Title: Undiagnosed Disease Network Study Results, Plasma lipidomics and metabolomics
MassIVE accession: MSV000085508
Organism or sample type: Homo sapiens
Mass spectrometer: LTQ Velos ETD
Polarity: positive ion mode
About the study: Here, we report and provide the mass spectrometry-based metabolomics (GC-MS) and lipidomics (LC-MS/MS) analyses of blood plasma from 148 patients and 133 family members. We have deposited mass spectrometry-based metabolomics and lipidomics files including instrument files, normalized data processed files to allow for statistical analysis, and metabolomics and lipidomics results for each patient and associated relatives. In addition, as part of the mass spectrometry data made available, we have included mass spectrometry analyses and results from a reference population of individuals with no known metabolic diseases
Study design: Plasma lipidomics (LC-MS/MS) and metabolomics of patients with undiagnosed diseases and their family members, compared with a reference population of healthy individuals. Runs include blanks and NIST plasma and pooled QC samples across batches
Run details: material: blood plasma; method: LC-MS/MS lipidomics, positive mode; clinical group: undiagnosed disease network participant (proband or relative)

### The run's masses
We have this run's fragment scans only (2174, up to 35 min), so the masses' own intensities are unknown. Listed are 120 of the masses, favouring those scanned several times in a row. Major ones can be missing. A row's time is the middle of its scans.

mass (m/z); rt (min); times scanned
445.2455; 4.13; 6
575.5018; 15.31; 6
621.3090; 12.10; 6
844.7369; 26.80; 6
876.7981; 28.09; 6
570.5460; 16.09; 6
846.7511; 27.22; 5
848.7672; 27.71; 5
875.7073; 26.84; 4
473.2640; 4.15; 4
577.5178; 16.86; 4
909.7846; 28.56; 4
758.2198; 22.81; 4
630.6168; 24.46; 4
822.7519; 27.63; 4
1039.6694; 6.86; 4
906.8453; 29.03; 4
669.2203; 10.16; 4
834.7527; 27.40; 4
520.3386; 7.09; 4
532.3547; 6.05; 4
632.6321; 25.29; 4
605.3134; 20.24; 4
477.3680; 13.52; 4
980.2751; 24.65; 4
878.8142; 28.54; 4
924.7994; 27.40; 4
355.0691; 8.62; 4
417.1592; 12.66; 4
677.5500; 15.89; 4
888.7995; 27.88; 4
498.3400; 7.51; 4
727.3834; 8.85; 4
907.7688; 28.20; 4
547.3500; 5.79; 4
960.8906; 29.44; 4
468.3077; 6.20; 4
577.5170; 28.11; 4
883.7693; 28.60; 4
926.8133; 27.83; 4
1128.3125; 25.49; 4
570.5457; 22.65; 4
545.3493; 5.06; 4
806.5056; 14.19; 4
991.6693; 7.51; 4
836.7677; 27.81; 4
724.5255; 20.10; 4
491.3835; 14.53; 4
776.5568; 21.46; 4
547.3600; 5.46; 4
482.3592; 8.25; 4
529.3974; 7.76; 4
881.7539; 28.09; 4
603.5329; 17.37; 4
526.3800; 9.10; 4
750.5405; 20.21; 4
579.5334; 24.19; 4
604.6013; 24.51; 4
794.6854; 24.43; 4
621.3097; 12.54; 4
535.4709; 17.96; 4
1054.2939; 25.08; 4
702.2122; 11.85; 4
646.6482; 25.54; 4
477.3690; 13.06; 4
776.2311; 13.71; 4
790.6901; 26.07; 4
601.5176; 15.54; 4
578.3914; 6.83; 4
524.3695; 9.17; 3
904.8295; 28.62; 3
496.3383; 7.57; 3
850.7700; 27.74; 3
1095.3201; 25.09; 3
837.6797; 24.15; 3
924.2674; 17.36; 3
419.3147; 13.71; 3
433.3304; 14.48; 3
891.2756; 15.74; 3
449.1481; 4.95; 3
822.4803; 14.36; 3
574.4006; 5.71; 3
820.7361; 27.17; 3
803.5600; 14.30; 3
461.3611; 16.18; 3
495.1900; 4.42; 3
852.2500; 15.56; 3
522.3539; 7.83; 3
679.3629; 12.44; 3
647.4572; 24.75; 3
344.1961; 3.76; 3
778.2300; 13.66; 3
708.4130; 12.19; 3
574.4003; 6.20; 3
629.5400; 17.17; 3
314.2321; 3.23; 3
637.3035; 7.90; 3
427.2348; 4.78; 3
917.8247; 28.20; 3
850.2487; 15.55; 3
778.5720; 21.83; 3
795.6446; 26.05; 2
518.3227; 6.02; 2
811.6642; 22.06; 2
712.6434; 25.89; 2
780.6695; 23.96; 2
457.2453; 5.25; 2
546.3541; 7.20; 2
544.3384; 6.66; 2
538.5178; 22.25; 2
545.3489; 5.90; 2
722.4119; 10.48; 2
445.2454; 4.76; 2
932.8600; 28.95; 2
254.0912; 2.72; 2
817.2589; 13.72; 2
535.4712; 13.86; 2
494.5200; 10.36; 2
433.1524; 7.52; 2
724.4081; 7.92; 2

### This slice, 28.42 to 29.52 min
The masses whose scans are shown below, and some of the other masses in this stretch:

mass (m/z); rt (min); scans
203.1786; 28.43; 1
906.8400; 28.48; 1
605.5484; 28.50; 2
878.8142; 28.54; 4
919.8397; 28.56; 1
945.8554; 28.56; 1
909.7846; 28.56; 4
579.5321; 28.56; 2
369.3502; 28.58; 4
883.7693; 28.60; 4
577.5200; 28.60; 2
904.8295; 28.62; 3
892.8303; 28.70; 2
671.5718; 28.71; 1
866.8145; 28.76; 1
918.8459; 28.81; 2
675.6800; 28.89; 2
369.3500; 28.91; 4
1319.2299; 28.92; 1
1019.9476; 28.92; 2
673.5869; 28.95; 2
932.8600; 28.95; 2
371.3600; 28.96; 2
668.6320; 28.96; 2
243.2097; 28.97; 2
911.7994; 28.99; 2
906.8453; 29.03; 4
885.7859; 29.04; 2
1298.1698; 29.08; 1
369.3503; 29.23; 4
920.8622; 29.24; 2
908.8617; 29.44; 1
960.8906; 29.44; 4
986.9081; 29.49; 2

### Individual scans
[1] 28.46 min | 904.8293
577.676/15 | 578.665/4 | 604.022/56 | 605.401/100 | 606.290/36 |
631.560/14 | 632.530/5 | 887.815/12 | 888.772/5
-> Best ion formula, uncertain: C57H110NO6+. Some main peaks are unassigned, so the spectrum may be mixed.

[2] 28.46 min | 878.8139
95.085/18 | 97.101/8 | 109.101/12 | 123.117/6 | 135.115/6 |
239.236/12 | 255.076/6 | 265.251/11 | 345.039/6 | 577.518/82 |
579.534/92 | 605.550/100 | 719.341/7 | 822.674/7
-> [M+NH4]+ of TG 52:1, C55H104O6 (rule-based lipid annotation). Sum composition; the individual chains are not resolved.
Assigned peaks:
95.085 C7H11+
97.101 C7H13+
109.101 C8H13+
123.117 C9H15+
239.236 C16H31O+
265.251 C18H33O+
577.518 C37H69O4+
579.534 C37H71O4+
605.550 C39H73O4+

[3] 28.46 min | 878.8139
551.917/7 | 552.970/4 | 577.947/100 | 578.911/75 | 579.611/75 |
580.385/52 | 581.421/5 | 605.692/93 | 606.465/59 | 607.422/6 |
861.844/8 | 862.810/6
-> Best ion formula, uncertain: C55H108NO6+. Some main peaks are unassigned, so the spectrum may be mixed.

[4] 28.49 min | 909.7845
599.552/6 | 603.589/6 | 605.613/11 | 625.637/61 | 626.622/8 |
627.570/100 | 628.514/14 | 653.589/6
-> Best ion formula, uncertain: C57H106NaO6+.
Assigned peaks:
627.570 C42H75O3+

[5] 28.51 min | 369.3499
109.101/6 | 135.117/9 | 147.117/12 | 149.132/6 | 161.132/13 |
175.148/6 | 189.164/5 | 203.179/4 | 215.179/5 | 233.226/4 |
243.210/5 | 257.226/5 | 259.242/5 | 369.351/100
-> Ion formula C27H45+; adduct and structure open. Likely class: Steroids and steroid derivatives.
Assigned peaks:
109.101 C8H13+
135.117 C10H15+
147.117 C11H15+
149.132 C11H17+
161.132 C12H17+
175.148 C13H19+
189.164 C14H21+
203.179 C15H23+
215.179 C16H23+
233.226 C17H29+
243.210 C18H27+
257.226 C19H29+
259.242 C19H31+
369.351 precursor

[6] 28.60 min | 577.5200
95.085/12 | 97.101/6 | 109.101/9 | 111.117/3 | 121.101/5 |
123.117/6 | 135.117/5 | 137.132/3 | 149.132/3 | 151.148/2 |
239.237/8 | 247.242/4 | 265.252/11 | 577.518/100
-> Ion formula C37H69O4+; adduct and structure open. Likely class: Glycerolipids.
Assigned peaks:
95.085 C7H11+
97.101 C7H13+
109.101 C8H13+
111.117 C8H15+
121.101 C9H13+
123.117 C9H15+
135.117 C10H15+
137.132 C10H17+
149.132 C11H17+
151.148 C11H19+
239.237 C16H31O+
247.242 C18H31+
265.252 C18H33O+
577.518 precursor

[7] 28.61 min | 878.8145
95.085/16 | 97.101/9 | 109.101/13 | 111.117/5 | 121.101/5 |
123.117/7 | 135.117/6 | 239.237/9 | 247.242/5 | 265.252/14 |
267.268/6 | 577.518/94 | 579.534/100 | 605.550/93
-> triacylglycerol; TG 52:1; C55H104O6; [M+NH4]+.
Assigned peaks:
95.085 C7H11+
97.101 C7H13+
109.101 C8H13+
111.117 C8H15+
121.101 C9H13+
123.117 C9H15+
135.117 C10H15+
239.237 C16H31O+
247.242 C18H31+
265.252 C18H33O+
267.268 C18H35O+
577.518 C37H69O4+
579.534 C37H71O4+
605.550 C39H73O4+

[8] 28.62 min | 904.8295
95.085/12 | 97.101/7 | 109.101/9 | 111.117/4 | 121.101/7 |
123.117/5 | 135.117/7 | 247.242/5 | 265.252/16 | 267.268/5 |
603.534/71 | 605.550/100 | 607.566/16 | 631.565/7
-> triacylglycerol; TG 54:2; C57H106O6; [M+NH4]+.
Assigned peaks:
95.085 C7H11+
97.101 C7H13+
109.101 C8H13+
111.117 C8H15+
121.101 C9H13+
123.117 C9H15+
135.117 C10H15+
247.242 C18H31+
265.252 C18H33O+
267.268 C18H35O+
603.534 C39H71O4+
605.550 C39H73O4+
607.566 C39H75O4+
631.565 C41H75O4+

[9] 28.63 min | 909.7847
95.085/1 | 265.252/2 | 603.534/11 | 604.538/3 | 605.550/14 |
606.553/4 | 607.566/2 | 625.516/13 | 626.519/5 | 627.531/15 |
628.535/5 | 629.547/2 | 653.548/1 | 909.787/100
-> Comes out with scan 8, and the two masses fit one molecule, C57H106O6, as [M+NH4]+ there and [M+Na]+ here. That would make the ion C57H106NaO6+.
Assigned peaks:
95.085 C7H11+
265.252 C18H33O+
603.534 C39H71O4+
605.550 C39H73O4+
607.566 C39H75O4+
625.516 C39H70NaO4+
653.548 C41H74NaO4+
909.787 precursor

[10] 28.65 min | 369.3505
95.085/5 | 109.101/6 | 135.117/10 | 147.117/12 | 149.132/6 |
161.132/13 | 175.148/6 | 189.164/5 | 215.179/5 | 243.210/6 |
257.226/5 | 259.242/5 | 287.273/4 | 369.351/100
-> Ion formula C27H45+; adduct and structure open. Likely class: Steroids and steroid derivatives.
Assigned peaks:
95.085 C7H11+
109.101 C8H13+
135.117 C10H15+
147.117 C11H15+
149.132 C11H17+
161.132 C12H17+
175.148 C13H19+
189.164 C14H21+
215.179 C16H23+
243.210 C18H27+
257.226 C19H29+
259.242 C19H31+
287.273 C21H35+
369.351 precursor

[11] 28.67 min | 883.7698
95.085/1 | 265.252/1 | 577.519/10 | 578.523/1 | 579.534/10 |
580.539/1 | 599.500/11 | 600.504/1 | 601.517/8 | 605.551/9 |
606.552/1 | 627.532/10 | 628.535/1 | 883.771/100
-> This mass peaks at the same time as that of scan 2, and together they fit one molecule, C55H104O6, as [M+NH4]+ there and [M+Na]+ here. So this ion is probably C55H104NaO6+.
Assigned peaks:
95.085 C7H11+
265.252 C18H33O+
577.519 C37H69O4+
579.534 C37H71O4+
599.500 C37H68NaO4+
605.551 C39H73O4+
627.532 C39H72NaO4+
883.771 precursor

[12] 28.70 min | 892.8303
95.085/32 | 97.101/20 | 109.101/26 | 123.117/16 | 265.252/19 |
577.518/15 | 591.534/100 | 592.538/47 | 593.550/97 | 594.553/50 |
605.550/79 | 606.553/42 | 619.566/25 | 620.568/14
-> [M+NH4]+ of TG 53:1, C56H106O6 (rule-based lipid annotation).
Assigned peaks:
95.085 C7H11+
97.101 C7H13+
109.101 C8H13+
123.117 C9H15+
265.252 C18H33O+
577.518 C37H69O4+
591.534 C38H71O4+
593.550 C38H73O4+
605.550 C39H73O4+
619.566 C40H75O4+

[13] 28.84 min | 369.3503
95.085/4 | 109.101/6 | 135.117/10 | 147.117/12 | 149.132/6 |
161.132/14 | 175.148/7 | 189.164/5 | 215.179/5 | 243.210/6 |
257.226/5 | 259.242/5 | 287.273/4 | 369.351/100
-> Ion formula C27H45+; adduct and structure open. Likely class: Steroids and steroid derivatives.
Assigned peaks:
95.085 C7H11+
109.101 C8H13+
135.117 C10H15+
147.117 C11H15+
149.132 C11H17+
161.132 C12H17+
175.148 C13H19+
189.164 C14H21+
215.179 C16H23+
243.210 C18H27+
257.226 C19H29+
259.242 C19H31+
287.273 C21H35+
369.351 precursor

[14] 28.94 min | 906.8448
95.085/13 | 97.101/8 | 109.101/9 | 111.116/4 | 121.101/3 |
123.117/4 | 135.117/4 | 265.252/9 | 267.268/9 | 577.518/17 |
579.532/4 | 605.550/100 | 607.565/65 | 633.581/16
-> triacylglycerol; TG 54:1; C57H108O6; [M+NH4]+.
Assigned peaks:
95.085 C7H11+
97.101 C7H13+
109.101 C8H13+
123.117 C9H15+
265.252 C18H33O+
267.268 C18H35O+
577.518 C37H69O4+
579.532 C37H71O4+
605.550 C39H73O4+
607.565 C39H75O4+
633.581 C41H77O4+

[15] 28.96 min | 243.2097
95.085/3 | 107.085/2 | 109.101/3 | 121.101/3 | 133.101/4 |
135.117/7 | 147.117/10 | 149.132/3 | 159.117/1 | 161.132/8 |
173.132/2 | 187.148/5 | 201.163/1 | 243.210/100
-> Ion formula C18H27+; adduct and structure open.
Assigned peaks:
95.085 C7H11+
107.085 C8H11+
109.101 C8H13+
121.101 C9H13+
133.101 C10H13+
135.117 C10H15+
147.117 C11H15+
149.132 C11H17+
159.117 C12H15+
161.132 C12H17+
173.132 C13H17+
187.148 C14H19+
201.163 C15H21+
243.210 precursor

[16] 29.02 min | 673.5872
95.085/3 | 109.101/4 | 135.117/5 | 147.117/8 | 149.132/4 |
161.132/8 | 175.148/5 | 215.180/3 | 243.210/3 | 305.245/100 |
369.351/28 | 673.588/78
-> Ion C45H78NaO2+, likely [M+Na]+ of C45H78O2; structure open. Likely class: Steroids and steroid derivatives.
Assigned peaks:
109.101 C8H13+
135.117 C10H15+
147.117 C11H15+
149.132 C11H17+
161.132 C12H17+
175.148 C13H19+
305.245 C18H34NaO2+
369.351 C27H45+
673.588 precursor

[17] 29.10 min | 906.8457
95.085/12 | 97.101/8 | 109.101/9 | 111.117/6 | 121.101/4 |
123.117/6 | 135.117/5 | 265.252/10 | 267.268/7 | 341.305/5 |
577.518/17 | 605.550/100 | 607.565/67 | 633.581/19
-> [M+NH4]+ of TG 54:1, C57H108O6 (rule-based lipid annotation).
Assigned peaks:
95.085 C7H11+
97.101 C7H13+
109.101 C8H13+
111.117 C8H15+
121.101 C9H13+
123.117 C9H15+
135.117 C10H15+
265.252 C18H33O+
267.268 C18H35O+
341.305 C21H41O3+
577.518 C37H69O4+
605.550 C39H73O4+
607.565 C39H75O4+
633.581 C41H77O4+

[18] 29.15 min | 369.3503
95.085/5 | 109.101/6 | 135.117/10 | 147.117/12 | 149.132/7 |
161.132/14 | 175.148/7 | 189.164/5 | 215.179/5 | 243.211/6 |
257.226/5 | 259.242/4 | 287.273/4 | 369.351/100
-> Ion formula C27H45+; adduct and structure open. Likely class: Steroids and steroid derivatives.
Assigned peaks:
95.085 C7H11+
109.101 C8H13+
135.117 C10H15+
147.117 C11H15+
149.132 C11H17+
161.132 C12H17+
175.148 C13H19+
189.164 C14H21+
215.179 C16H23+
243.211 C18H27+
257.226 C19H29+
259.242 C19H31+
287.273 C21H35+
369.351 precursor

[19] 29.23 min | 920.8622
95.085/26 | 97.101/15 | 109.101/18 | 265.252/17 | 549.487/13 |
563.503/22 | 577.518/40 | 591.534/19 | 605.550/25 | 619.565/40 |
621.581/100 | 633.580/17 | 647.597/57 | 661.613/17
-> Level 3: TG 55:1 | C58H110O6 | [M+NH4]+.
Assigned peaks:
95.085 C7H11+
97.101 C7H13+
109.101 C8H13+
265.252 C18H33O+
549.487 C35H65O4+
563.503 C36H67O4+
577.518 C37H69O4+
591.534 C38H71O4+
605.550 C39H73O4+
619.565 C40H75O4+
621.581 C40H77O4+
633.580 C41H77O4+
647.597 C42H79O4+
661.613 C43H81O4+

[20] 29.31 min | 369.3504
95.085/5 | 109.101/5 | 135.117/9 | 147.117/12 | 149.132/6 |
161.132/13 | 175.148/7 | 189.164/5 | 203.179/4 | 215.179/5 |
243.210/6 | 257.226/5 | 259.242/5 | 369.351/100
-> Ion formula C27H45+; adduct and structure open. Likely class: Steroids and steroid derivatives.
Assigned peaks:
95.085 C7H11+
109.101 C8H13+
135.117 C10H15+
147.117 C11H15+
149.132 C11H17+
161.132 C12H17+
175.148 C13H19+
189.164 C14H21+
203.179 C15H23+
215.179 C16H23+
243.210 C18H27+
257.226 C19H29+
259.242 C19H31+
369.351 precursor

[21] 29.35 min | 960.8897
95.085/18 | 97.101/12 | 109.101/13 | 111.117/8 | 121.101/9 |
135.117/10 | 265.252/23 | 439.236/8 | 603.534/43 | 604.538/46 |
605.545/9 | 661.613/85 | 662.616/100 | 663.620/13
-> Level 3: TG 58:2 | C61H114O6 | [M+NH4]+. Only the total of carbons and double bonds is known.
Assigned peaks:
95.085 C7H11+
97.101 C7H13+
109.101 C8H13+
111.117 C8H15+
121.101 C9H13+
135.117 C10H15+
265.252 C18H33O+
603.534 C39H71O4+
661.613 C43H81O4+

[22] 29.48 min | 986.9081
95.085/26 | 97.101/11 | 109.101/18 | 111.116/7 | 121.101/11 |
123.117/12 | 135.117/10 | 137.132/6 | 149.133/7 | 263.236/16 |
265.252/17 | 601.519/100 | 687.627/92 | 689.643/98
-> Level 3: TG 60:3 | C63H116O6 | [M+NH4]+.
Assigned peaks:
95.085 C7H11+
97.101 C7H13+
109.101 C8H13+
111.116 C8H15+
121.101 C9H13+
123.117 C9H15+
135.117 C10H15+
137.132 C10H17+
149.133 C11H17+
263.236 C18H31O+
265.252 C18H33O+
601.519 C39H69O4+
687.627 C45H83O4+
689.643 C45H85O4+

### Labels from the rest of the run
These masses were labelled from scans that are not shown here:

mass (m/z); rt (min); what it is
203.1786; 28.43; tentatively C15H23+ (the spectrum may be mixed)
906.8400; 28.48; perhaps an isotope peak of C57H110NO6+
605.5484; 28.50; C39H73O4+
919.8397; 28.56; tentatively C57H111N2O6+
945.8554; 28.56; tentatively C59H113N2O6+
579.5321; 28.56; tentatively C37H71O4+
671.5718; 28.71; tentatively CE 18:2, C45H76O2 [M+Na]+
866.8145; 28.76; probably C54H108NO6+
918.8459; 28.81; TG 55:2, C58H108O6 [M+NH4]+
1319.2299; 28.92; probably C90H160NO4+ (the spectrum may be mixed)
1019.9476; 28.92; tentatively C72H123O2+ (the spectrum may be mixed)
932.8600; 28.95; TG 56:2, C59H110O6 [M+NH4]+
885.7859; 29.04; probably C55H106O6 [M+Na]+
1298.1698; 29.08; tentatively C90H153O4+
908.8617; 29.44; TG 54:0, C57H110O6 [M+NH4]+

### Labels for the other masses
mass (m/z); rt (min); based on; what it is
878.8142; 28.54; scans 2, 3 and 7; TG 52:1, C55H104O6 [M+NH4]+
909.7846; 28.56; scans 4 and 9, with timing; probably [M+Na]+ of the molecule that gives 904.8295 (TG 54:2)
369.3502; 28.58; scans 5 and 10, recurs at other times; C27H45+ (perhaps background, or a peak's tail)
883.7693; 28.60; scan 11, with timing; probably [M+Na]+ of the molecule that gives 878.8142 (TG 52:1)
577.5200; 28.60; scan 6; C37H69O4+
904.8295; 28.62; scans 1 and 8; TG 54:2, C57H106O6 [M+NH4]+
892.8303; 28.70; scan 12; TG 53:1, C56H106O6 [M+NH4]+
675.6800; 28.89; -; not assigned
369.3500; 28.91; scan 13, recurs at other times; C27H45+ (perhaps background, or a peak's tail)
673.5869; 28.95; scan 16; probably C45H78O2 [M+Na]+
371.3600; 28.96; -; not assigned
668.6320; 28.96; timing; probably [M+NH4]+ of the molecule that gives 673.5869 (C45H78O2)
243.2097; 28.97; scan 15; C18H27+
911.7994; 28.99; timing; probably [M+Na]+ of the molecule that gives 906.8453 (TG 54:1)
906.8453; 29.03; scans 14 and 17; TG 54:1, C57H108O6 [M+NH4]+
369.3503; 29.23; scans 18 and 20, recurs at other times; C27H45+ (perhaps background, or a peak's tail)
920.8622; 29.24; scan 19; TG 55:1, C58H110O6 [M+NH4]+
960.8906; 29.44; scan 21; TG 58:2, C61H114O6 [M+NH4]+
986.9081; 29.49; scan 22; TG 60:3, C63H116O6 [M+NH4]+

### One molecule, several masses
- At 28.54 min, 2 masses probably come from one molecule, TG 52:1 (C55H104O6): 878.8142 [M+NH4]+ and 883.7693 [M+Na]+.
- At 28.62 min, 2 masses probably come from one molecule, TG 54:2 (C57H106O6): 904.8295 [M+NH4]+ and 909.7846 [M+Na]+.
- At 28.95 min, 2 masses probably come from one molecule, C45H78O2: 673.5869 [M+Na]+ and 668.6320 [M+NH4]+.
- At 29.03 min, 2 masses probably come from one molecule, TG 54:1 (C57H108O6): 906.8453 [M+NH4]+ and 911.7994 [M+Na]+.